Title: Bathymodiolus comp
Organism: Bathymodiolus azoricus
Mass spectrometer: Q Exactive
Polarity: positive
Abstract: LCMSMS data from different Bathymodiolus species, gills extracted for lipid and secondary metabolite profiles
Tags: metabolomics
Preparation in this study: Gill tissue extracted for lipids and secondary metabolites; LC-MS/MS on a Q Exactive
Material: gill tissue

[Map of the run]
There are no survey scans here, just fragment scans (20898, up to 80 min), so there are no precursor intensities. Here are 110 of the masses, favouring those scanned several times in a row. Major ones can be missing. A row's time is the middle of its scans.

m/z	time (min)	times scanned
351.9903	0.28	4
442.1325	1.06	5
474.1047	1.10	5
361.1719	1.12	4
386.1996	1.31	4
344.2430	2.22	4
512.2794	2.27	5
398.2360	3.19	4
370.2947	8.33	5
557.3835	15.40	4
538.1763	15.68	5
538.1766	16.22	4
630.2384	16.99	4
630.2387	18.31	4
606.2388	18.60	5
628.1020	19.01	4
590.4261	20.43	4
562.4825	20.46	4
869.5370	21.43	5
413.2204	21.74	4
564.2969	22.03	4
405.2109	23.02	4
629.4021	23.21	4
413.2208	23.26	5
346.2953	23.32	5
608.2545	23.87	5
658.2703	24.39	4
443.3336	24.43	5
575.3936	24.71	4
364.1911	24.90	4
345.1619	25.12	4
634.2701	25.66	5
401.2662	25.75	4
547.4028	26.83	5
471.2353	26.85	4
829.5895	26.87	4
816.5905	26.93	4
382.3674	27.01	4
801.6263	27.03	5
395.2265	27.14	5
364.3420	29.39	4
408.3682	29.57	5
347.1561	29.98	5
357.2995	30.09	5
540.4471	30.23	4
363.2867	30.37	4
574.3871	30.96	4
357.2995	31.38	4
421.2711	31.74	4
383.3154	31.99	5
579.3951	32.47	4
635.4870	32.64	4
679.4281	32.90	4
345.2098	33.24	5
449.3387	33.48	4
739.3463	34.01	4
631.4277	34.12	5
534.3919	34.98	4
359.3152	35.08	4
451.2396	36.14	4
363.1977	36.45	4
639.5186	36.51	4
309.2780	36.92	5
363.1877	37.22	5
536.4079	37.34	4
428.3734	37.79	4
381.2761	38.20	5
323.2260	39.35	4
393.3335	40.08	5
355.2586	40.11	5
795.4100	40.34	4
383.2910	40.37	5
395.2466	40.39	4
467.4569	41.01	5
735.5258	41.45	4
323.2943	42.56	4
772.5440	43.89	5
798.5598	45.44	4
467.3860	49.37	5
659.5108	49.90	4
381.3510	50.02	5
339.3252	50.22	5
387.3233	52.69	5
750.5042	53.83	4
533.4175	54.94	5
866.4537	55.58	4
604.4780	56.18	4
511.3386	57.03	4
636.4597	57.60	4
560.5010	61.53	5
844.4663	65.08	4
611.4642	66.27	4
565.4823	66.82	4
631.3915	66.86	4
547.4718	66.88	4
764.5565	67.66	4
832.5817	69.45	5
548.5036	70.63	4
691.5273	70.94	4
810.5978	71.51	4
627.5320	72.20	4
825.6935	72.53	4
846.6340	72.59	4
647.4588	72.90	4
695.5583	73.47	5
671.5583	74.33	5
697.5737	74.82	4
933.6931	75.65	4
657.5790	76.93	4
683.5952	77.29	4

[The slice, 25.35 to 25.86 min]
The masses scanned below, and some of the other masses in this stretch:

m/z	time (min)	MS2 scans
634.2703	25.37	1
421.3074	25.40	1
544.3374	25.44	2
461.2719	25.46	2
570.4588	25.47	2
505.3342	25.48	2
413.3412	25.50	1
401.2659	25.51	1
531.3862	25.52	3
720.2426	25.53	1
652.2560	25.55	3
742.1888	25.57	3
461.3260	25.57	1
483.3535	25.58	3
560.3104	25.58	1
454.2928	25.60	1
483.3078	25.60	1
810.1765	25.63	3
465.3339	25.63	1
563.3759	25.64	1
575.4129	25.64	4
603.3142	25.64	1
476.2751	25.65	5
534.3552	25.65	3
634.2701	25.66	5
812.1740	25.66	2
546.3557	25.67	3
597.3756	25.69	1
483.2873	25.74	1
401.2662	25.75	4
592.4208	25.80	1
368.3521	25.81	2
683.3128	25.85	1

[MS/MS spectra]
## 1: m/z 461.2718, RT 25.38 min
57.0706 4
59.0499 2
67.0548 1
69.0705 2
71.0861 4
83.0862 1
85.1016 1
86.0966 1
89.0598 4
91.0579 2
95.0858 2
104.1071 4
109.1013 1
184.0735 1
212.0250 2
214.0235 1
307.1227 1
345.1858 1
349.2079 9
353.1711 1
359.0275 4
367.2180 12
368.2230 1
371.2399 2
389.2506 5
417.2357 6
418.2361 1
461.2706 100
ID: Fragments with one fitting formula: 109.1013 C8H13+, 104.1071 C5H14NO+, 95.0858 C7H11+, 89.0598 C4H9O2+, 86.0966 C5H12N+, 85.1016 C6H13+, 83.0862 C6H11+, 71.0861 C5H11+, 69.0705 C5H9+, 67.0548 C5H7+, 59.0499 C3H7O+, 57.0706 C4H9+.

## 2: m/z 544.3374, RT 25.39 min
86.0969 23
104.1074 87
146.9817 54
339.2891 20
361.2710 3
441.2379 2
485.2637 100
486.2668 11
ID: LPC 18:1, C26H52NO7P, [M+Na]+ (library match). Double-bond position and branching are not determined.
Assigned peaks: m/z 86.0969 C5H12N+; m/z 104.1074 C5H14NO+; m/z 146.9817 C2H5NaO4P+; m/z 441.2379 C21H39NaO6P+; m/z 485.2637 C23H43NaO7P+ loss of C3H9N

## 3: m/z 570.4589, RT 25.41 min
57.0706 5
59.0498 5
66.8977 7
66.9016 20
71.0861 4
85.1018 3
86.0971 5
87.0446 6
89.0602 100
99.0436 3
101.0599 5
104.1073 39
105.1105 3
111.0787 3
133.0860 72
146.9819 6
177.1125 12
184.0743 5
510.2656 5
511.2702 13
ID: Ion formula probably C29H64NO9+.
Assigned peaks: m/z 57.0706 C4H9+; m/z 59.0498 C3H7O+; m/z 87.0446 C4H7O2+; m/z 89.0602 C4H9O2+; m/z 101.0599 C5H9O2+; m/z 133.0860 C6H13O3+; m/z 177.1125 C8H17O4+

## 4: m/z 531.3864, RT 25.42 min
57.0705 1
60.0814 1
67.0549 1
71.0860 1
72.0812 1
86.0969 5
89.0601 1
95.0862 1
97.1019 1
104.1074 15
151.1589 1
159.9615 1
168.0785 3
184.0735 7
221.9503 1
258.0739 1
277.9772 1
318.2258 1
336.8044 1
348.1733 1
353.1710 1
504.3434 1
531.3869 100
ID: Fragments with one fitting formula: 104.1074 C5H14NO+, 89.0601 C4H9O2+, 86.0969 C5H12N+, 71.0860 C5H11+, 60.0814 C3H10N+, 57.0705 C4H9+.

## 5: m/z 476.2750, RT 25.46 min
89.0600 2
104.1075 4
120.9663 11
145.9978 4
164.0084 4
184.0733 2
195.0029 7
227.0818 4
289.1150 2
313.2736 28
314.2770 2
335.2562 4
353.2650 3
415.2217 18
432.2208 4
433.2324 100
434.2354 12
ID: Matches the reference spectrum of LPE 16:0: C21H44NO7P, ion [M+Na]+.
Assigned peaks: m/z 145.9978 C2H6NNaO3P+; m/z 164.0084 C2H8NNaO4P+; m/z 195.0029 C3H9NaO6P+; m/z 313.2736 C19H37O3+; m/z 335.2562 C19H36NaO3+; m/z 415.2217 C19H37NaO6P+ loss of C2H7NO; m/z 433.2324 C19H39NaO7P+ loss of C2H5N

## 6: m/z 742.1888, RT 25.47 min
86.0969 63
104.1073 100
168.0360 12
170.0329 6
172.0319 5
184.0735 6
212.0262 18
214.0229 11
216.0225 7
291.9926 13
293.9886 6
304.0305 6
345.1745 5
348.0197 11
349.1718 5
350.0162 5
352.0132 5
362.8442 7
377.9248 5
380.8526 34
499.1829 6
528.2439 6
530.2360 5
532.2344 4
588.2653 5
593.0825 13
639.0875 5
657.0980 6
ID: Fragments with one fitting formula: 104.1073 C5H14NO+, 86.0969 C5H12N+.

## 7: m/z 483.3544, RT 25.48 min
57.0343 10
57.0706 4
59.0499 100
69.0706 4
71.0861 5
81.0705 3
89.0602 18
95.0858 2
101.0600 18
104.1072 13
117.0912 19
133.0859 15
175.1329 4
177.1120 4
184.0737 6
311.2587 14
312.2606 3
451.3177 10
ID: Likely PPG (8), CC(O)COC(C)COC(C)COC(C)COC(C)COC(C)COC(C)COC(C)CO or a close isomer (C24H50O9, [M+H]+).
Ranked candidates for C24H50O9 [M+H]+: PPG (8), CC(O)COC(C)COC(C)COC(C)COC(C)COC(C)COC(C)COC(C)CO, p=25%; CC(O)COC(C)COC(C)COC(C)COCC(C)OCC(C)OCC(C)OCC(C)O, p=12%; none of these, p=63%
Assigned peaks: m/z 57.0343 C3H5O+; m/z 59.0499 C3H7O+; m/z 71.0861 C5H11+; m/z 89.0602 C4H9O2+; m/z 101.0600 C5H9O2+; m/z 117.0912 C6H13O2+; m/z 133.0859 C6H13O3+

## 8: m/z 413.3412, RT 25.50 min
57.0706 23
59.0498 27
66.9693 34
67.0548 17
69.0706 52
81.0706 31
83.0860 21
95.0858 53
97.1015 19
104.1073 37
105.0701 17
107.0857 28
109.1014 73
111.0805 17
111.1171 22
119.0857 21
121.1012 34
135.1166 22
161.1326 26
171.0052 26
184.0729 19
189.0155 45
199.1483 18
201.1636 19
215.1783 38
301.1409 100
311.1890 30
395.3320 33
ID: The ion is C28H45O2+.
Ranked candidates for C28H44O2 [M+H]+: 1alpha-hydroxyvitamin D2, C=C1C(=CC=C2CCCC3(C)C2CCC3C(C)C=CC(C)C(C)C)CC(O)CC1O, p=6%; 25-hydroxyvitamin D2, C=C1CCC(O)CC1=CC=C1CCCC2(C)C1CCC2C(C)C=CC(C)C(C)(C)O, p=6%; zymosterol intermediate 1b, CC(C)=CCCC(C)C1CCC2C3=C(CCC21C)C1(C)CCC(O)C(C=O)C1CC3, p=5%; C=C1CC(=C)C(O)CC1=CC=C1CCCC2(C)C1CCC2C(C)CCCC(C)(C)O, p=3%; none of these, p=80%
Assigned peaks: m/z 57.0706 C4H9+; m/z 59.0498 C3H7O+; m/z 67.0548 C5H7+; m/z 69.0706 C5H9+; m/z 81.0706 C6H9+; m/z 83.0860 C6H11+; m/z 95.0858 C7H11+; m/z 97.1015 C7H13+; m/z 105.0701 C8H9+; m/z 107.0857 C8H11+; m/z 109.1014 C8H13+; m/z 111.0805 C7H11O+; m/z 111.1171 C8H15+; m/z 119.0857 C9H11+; m/z 121.1012 C9H13+; m/z 135.1166 C10H15+; m/z 161.1326 C12H17+; m/z 199.1483 C15H19+; m/z 201.1636 C15H21+; m/z 395.3320 C28H43O+ loss of H2O

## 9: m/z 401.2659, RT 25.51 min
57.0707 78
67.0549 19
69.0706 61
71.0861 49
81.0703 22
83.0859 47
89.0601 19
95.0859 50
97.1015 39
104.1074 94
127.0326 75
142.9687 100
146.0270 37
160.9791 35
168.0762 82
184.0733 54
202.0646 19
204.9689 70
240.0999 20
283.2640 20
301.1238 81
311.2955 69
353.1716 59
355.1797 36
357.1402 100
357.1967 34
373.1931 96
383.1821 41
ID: Fragments with one fitting formula: 104.1074 C5H14NO+, 97.1015 C7H13+, 95.0859 C7H11+, 89.0601 C4H9O2+, 83.0859 C6H11+, 81.0703 C6H9+, 71.0861 C5H11+, 69.0706 C5H9+, 67.0549 C5H7+, 57.0707 C4H9+.

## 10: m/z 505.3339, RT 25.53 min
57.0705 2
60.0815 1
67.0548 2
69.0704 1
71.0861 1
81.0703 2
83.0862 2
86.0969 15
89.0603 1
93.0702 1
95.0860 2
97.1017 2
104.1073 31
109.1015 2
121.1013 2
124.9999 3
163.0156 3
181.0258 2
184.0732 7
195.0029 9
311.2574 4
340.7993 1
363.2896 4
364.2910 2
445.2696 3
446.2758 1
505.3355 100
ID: Fragments with one fitting formula: 121.1013 C9H13+, 104.1073 C5H14NO+, 95.0860 C7H11+, 86.0969 C5H12N+, 81.0703 C6H9+, 67.0548 C5H7+, 57.0705 C4H9+.

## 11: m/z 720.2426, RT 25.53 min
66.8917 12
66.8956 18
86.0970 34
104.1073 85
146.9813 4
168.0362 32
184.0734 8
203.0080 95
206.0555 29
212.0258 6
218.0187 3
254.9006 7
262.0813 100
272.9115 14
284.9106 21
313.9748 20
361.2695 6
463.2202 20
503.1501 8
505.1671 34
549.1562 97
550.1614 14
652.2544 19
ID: Fragments with one fitting formula: 104.1073 C5H14NO+, 86.0970 C5H12N+.

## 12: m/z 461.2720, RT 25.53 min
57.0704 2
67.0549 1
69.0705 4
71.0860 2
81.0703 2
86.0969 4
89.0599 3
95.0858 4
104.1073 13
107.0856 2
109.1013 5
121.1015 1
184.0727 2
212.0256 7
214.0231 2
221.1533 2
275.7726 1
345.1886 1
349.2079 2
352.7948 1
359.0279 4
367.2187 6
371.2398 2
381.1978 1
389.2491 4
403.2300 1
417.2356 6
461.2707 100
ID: Fragments with one fitting formula: 121.1015 C9H13+, 109.1013 C8H13+, 107.0856 C8H11+, 104.1073 C5H14NO+, 95.0858 C7H11+, 89.0599 C4H9O2+, 86.0969 C5H12N+, 81.0703 C6H9+, 71.0860 C5H11+, 69.0705 C5H9+, 67.0549 C5H7+, 57.0704 C4H9+.

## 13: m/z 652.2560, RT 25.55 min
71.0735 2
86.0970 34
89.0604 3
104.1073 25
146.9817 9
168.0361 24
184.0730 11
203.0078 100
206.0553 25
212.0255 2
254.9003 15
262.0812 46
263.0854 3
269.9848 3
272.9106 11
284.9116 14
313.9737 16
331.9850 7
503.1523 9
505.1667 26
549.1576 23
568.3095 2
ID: Fragments with one fitting formula: 104.1073 C5H14NO+, 86.0970 C5H12N+.

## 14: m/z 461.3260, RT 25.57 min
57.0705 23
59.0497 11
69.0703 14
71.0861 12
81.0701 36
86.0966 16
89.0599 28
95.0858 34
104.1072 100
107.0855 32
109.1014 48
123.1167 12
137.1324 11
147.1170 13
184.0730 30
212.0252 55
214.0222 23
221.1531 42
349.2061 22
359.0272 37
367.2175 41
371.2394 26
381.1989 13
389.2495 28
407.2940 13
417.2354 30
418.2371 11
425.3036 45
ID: Fragments with one fitting formula: 147.1170 C11H15+, 137.1324 C10H17+, 123.1167 C9H15+, 109.1014 C8H13+, 107.0855 C8H11+, 104.1072 C5H14NO+, 95.0858 C7H11+, 89.0599 C4H9O2+, 86.0966 C5H12N+, 81.0701 C6H9+, 71.0861 C5H11+, 69.0703 C5H9+, 59.0497 C3H7O+, 57.0705 C4H9+.

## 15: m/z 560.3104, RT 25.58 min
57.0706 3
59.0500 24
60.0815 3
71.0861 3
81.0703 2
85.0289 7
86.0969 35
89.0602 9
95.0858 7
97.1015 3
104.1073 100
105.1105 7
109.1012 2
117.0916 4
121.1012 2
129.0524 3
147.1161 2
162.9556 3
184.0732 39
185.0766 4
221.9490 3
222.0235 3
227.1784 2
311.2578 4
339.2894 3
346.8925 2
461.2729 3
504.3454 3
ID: Probably LPC 18:1, C26H52NO7P, as [M+K]+.
Assigned peaks: m/z 59.0500 C3H7O+; m/z 85.0289 C4H5O2+; m/z 86.0969 C5H12N+; m/z 95.0858 C7H11+; m/z 104.1073 C5H14NO+

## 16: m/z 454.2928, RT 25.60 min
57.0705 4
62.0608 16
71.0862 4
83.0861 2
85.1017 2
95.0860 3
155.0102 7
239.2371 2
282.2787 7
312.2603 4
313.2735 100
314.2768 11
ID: [M+H]+ of LPE 16:0, C21H44NO7P (rule-based lipid annotation).
Assigned peaks: m/z 62.0608 C2H8NO+; m/z 155.0102 C3H8O5P+; m/z 282.2787 C18H36NO+; m/z 313.2735 C19H37O3+

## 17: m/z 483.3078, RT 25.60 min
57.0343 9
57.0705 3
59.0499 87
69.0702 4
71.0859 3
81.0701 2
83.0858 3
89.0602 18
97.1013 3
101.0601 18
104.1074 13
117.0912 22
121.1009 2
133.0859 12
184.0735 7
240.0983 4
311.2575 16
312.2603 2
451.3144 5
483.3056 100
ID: Fragments with one fitting formula: 117.0912 C6H13O2+, 104.1074 C5H14NO+, 101.0601 C5H9O2+, 89.0602 C4H9O2+, 59.0499 C3H7O+, 57.0343 C3H5O+.

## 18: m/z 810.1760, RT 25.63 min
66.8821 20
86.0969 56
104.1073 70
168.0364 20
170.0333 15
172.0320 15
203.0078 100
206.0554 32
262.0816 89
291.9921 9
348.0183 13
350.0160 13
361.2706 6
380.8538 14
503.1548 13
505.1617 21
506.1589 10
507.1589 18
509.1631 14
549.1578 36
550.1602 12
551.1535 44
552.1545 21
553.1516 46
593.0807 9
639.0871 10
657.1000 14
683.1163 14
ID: Fragments with one fitting formula: 104.1073 C5H14NO+, 86.0969 C5H12N+.

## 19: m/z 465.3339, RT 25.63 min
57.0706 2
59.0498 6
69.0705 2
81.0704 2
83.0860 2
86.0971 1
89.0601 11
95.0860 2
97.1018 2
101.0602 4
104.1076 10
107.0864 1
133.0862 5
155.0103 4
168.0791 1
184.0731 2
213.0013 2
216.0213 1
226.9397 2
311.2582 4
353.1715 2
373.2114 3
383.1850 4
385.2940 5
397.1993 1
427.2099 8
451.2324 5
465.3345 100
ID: Fragments with one fitting formula: 133.0862 C6H13O3+, 107.0864 C8H11+, 104.1076 C5H14NO+, 101.0602 C5H9O2+, 97.1018 C7H13+, 95.0860 C7H11+, 89.0601 C4H9O2+, 86.0971 C5H12N+, 83.0860 C6H11+, 81.0704 C6H9+, 69.0705 C5H9+, 59.0498 C3H7O+, 57.0706 C4H9+.

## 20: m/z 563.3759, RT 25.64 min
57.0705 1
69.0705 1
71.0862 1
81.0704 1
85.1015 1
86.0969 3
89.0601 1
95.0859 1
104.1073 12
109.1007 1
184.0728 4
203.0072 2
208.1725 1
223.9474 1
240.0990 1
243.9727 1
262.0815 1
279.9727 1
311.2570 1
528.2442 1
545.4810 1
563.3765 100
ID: Fragments with one fitting formula: 104.1073 C5H14NO+, 89.0601 C4H9O2+, 86.0969 C5H12N+, 71.0862 C5H11+, 69.0705 C5H9+, 57.0705 C4H9+.

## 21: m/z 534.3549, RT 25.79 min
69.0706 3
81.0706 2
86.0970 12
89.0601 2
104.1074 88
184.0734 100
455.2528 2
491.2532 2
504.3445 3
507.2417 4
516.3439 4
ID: [M+H]+ of LPC 19:2, C27H52NO7P (rule-based lipid annotation).
Assigned peaks: m/z 86.0970 C5H12N+; m/z 104.1074 C5H14NO+; m/z 184.0734 C5H15NO4P+

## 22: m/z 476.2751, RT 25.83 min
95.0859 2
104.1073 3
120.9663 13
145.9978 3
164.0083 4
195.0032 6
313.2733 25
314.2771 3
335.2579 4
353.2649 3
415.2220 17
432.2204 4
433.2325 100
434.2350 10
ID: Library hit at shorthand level: LPE 16:0 | C21H44NO7P | [M+Na]+.
Assigned peaks: m/z 145.9978 C2H6NNaO3P+; m/z 164.0083 C2H8NNaO4P+; m/z 195.0032 C3H9NaO6P+; m/z 313.2733 C19H37O3+; m/z 335.2579 C19H36NaO3+; m/z 415.2220 C19H37NaO6P+ loss of C2H7NO; m/z 433.2325 C19H39NaO7P+ loss of C2H5N

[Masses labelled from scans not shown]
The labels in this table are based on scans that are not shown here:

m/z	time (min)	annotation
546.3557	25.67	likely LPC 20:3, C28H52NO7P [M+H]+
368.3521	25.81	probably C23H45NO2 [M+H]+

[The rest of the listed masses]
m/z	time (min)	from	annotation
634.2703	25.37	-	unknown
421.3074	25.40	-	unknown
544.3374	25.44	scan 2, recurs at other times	putatively LPC 18:1, C26H52NO7P [M+Na]+ (perhaps background, or a peak's tail)
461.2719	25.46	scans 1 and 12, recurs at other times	unknown (perhaps background, or a peak's tail)
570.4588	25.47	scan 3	tentatively C29H64NO9+
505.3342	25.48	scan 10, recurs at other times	unknown (perhaps background, or a peak's tail)
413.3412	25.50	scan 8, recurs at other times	C28H45O2+ (perhaps background, or a peak's tail)
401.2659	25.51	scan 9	unknown
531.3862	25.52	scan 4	unknown
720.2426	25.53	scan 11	unknown
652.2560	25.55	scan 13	unknown
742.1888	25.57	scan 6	unknown
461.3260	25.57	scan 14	unknown
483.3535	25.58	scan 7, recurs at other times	likely PPG (8) or an isomer, C24H50O9 [M+H]+, usually a lab contaminant (perhaps background, or a peak's tail)
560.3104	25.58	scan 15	likely LPC 18:1, C26H52NO7P [M+K]+
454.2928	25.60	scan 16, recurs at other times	LPE 16:0, C21H44NO7P [M+H]+ (perhaps background, or a peak's tail)
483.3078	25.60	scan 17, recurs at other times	unknown (perhaps background, or a peak's tail)
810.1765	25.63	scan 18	unknown
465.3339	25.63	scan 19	unknown
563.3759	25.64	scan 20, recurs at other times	unknown (perhaps background, or a peak's tail)
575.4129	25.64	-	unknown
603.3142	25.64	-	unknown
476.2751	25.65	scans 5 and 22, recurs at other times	putatively LPE 16:0, C21H44NO7P [M+Na]+ (perhaps background, or a peak's tail)
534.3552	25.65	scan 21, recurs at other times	LPC 19:2, C27H52NO7P [M+H]+ (perhaps background, or a peak's tail)
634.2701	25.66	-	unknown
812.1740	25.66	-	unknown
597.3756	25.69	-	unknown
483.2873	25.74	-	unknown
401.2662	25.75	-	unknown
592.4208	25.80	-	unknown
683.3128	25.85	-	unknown